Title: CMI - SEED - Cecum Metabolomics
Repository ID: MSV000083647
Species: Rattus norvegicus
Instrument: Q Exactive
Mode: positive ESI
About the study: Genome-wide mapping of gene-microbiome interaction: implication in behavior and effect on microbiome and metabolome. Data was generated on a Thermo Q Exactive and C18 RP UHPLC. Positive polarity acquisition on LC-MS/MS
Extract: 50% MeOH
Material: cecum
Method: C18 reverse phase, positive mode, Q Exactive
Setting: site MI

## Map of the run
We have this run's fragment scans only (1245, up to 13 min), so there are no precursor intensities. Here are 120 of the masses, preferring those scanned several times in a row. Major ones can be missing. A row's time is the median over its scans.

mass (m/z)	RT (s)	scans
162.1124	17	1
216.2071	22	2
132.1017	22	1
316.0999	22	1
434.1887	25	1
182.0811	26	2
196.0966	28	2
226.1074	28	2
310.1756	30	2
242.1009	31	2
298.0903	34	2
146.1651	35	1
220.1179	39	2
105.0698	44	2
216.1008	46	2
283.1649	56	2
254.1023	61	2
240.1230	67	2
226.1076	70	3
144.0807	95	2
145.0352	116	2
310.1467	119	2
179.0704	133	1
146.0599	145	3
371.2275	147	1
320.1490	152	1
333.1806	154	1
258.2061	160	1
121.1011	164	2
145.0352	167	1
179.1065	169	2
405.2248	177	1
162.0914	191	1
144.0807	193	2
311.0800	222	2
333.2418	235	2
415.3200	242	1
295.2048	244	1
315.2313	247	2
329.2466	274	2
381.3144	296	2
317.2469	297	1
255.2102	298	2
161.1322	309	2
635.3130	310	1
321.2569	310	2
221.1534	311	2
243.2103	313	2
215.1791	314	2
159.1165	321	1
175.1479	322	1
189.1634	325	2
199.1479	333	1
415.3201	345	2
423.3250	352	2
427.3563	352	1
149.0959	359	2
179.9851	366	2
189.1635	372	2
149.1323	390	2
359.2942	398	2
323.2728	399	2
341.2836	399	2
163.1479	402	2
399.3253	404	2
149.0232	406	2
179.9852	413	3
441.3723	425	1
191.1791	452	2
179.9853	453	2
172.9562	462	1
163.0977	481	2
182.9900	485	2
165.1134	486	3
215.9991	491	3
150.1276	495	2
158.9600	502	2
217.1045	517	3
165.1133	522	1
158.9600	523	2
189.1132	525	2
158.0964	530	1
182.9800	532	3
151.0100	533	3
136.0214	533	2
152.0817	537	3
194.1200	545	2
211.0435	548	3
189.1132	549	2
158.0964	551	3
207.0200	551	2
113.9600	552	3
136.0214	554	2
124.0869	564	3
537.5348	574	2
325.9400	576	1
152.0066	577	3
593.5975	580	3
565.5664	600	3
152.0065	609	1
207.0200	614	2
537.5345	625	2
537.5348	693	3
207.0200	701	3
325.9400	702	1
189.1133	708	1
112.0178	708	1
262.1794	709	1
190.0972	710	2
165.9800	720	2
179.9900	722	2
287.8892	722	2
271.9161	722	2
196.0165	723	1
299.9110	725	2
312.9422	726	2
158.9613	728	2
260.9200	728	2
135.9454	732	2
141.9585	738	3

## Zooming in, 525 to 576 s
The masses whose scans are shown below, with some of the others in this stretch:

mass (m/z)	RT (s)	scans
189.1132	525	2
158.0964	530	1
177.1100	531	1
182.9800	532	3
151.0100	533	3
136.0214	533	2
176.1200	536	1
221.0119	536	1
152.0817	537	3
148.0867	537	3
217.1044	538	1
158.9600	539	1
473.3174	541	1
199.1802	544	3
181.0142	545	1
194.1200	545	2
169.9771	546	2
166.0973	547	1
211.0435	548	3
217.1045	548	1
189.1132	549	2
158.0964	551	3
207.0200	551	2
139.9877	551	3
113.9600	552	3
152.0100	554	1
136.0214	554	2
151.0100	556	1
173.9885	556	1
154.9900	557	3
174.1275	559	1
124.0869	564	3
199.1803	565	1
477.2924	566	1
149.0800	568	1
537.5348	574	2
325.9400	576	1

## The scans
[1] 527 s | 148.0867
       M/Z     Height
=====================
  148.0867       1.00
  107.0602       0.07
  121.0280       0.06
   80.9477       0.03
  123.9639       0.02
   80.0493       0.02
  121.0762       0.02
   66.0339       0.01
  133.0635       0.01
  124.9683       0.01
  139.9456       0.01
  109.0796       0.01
Composition C8H10N3+; not identified further.

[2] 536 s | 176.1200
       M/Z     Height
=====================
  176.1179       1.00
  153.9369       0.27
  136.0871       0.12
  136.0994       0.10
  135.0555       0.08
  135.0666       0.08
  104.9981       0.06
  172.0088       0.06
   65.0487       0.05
Small ions: 136.0871 C7H10N3+.

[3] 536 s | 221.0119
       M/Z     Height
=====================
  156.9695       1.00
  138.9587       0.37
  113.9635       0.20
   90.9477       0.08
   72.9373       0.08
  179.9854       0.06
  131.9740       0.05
Likely inorganic or metal-containing ion.

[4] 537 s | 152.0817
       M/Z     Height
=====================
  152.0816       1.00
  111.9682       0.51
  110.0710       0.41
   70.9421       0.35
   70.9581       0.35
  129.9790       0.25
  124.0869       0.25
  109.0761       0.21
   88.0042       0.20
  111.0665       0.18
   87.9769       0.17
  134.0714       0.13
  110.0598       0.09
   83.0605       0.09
C7H10N3O+; most likely C7H9N3O as [M+H]+. No structure assigned.

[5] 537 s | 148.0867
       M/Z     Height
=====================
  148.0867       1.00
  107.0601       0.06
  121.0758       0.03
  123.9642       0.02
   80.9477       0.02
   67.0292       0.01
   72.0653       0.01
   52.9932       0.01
Composition C8H10N3+; not identified further.
Fragment ions:
m/z 67.0292 C3H3N2+
m/z 107.0601 C6H7N2+
m/z 121.0758 C7H9N2+
m/z 148.0867 C8H10N3+ (precursor)

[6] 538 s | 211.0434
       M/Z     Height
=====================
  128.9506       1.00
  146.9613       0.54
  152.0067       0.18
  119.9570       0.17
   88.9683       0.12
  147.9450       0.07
Likely inorganic or metal-containing ion.

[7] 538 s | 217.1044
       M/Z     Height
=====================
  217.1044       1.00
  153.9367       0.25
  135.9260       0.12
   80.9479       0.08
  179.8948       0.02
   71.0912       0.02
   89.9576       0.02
Likely inorganic or metal-containing ion.

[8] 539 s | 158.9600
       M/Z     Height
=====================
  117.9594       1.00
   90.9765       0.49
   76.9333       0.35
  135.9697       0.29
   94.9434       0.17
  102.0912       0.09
Likely inorganic or metal-containing ion.

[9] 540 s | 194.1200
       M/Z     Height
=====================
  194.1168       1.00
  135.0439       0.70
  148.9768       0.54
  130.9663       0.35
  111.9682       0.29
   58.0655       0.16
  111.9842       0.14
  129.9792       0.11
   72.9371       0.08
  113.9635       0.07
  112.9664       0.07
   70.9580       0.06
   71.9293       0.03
C11H16NO2+; most likely C11H15NO2 as [M+H]+. No structure assigned.

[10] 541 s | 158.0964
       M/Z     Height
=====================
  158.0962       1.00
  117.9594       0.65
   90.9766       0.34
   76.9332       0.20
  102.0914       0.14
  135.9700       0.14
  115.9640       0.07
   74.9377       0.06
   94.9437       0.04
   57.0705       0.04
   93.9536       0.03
Likely inorganic or metal-containing ion.

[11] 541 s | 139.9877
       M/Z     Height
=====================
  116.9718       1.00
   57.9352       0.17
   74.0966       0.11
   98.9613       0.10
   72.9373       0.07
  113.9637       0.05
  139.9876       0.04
Reads as nickel adduct ion (NiC4H6N2+).

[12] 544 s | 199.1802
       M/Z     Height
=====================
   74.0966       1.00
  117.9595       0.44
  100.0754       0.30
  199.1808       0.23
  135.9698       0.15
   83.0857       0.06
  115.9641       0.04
C11H23N2O+; most likely C11H22N2O as [M+H]+. No structure assigned.
Fragment ions:
m/z 74.0966 C4H12N+
m/z 83.0857 C6H11+
m/z 100.0754 C5H10NO+
m/z 199.1808 C11H23N2O+ (precursor)
Chance of each structure for C11H22N2O [M+H]+:
3-cyclohexyl-1,1-diethylurea, CCN(CC)C(=O)NC1CCCCC1: 49%
other: 51%

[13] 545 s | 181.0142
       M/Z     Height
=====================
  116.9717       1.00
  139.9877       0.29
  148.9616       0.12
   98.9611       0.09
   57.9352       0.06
Likely inorganic or metal-containing ion.

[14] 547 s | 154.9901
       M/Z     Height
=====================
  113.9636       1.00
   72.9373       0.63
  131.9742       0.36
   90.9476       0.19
Likely inorganic or metal-containing ion.

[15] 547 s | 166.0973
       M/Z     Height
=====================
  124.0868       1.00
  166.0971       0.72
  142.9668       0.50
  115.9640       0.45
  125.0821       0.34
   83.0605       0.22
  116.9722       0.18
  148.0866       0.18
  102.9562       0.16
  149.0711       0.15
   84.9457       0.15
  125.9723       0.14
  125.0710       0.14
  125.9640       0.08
C8H12N3O+; most likely C8H11N3O as [M+H]+. No structure assigned.

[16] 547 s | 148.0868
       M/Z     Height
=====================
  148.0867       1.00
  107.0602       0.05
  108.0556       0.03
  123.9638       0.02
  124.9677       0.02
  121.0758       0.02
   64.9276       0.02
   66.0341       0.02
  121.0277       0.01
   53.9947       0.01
Composition C8H10N3+; not identified further.
Fragment ions:
m/z 66.0341 C4H4N+
m/z 107.0602 C6H7N2+
m/z 108.0556 C5H6N3+
m/z 121.0758 C7H9N2+
m/z 148.0867 C8H10N3+ (precursor)

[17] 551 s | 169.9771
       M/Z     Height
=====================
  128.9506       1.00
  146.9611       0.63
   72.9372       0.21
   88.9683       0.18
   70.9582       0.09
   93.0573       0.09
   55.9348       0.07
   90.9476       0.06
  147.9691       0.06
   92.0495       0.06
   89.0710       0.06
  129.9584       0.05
Likely inorganic or metal-containing ion.

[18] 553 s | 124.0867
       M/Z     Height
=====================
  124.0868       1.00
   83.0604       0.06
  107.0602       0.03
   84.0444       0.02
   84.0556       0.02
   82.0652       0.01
Composition C6H10N3+; not identified further.
Fragment ions:
m/z 82.0652 C5H8N+
m/z 83.0604 C4H7N2+
m/z 84.0556 C3H6N3+
m/z 107.0602 C6H7N2+
m/z 124.0868 C6H10N3+ (precursor)

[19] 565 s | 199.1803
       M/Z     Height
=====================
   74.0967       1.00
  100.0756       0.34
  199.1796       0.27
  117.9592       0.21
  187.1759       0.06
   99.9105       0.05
C11H23N2O+; most likely C11H22N2O as [M+H]+. No structure assigned. Class: Organic carbonic acids and derivatives.
Fragment ions:
m/z 74.0967 C4H12N+
m/z 100.0756 C5H10NO+
m/z 199.1796 C11H23N2O+ (precursor)
Chance of each structure for C11H22N2O [M+H]+:
3-cyclohexyl-1,1-diethylurea, CCN(CC)C(=O)NC1CCCCC1: 38%
other: 62%

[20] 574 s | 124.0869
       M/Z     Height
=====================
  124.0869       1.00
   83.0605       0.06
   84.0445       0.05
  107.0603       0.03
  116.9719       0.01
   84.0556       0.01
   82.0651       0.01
Composition C6H10N3+; not identified further. Class: Diazines.
Fragment ions:
m/z 82.0651 C5H8N+
m/z 83.0605 C4H7N2+
m/z 84.0556 C3H6N3+
m/z 107.0603 C6H7N2+
m/z 124.0869 C6H10N3+ (precursor)

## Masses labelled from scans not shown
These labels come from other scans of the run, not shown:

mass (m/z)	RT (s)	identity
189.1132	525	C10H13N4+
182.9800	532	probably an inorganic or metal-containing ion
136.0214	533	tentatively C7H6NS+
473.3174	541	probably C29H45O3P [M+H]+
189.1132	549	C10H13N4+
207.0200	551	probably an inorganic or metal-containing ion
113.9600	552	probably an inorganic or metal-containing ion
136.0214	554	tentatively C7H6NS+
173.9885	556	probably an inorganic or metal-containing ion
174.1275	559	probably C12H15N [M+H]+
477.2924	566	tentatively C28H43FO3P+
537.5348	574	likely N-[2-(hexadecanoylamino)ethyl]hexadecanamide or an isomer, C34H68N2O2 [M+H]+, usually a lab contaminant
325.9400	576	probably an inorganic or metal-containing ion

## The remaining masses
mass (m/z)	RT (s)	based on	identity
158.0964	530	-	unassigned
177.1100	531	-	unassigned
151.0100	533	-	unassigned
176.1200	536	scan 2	unassigned
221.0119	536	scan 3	probably an inorganic or metal-containing ion
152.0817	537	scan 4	probably C7H9N3O [M+H]+
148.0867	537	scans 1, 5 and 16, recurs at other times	probably C8H10N3+ (perhaps background, or a peak's tail)
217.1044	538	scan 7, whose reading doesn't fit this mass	unassigned
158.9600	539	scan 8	probably an inorganic or metal-containing ion
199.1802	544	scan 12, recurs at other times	probably C11H22N2O [M+H]+ (perhaps background, or a peak's tail)
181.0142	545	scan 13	probably an inorganic or metal-containing ion
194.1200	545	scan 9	probably C11H15NO2 [M+H]+
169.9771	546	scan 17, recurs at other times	probably an inorganic or metal-containing ion (perhaps background, or a peak's tail)
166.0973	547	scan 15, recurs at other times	probably C8H11N3O [M+H]+ (perhaps background, or a peak's tail)
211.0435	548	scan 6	probably an inorganic or metal-containing ion
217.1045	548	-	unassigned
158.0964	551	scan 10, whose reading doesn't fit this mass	unassigned
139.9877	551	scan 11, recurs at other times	probably a nickel adduct ion (perhaps background, or a peak's tail)
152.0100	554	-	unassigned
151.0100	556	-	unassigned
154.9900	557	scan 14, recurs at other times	probably an inorganic or metal-containing ion (perhaps background, or a peak's tail)
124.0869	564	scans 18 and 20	C6H10N3+
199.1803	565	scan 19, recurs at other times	probably C11H22N2O [M+H]+ (perhaps background, or a peak's tail)
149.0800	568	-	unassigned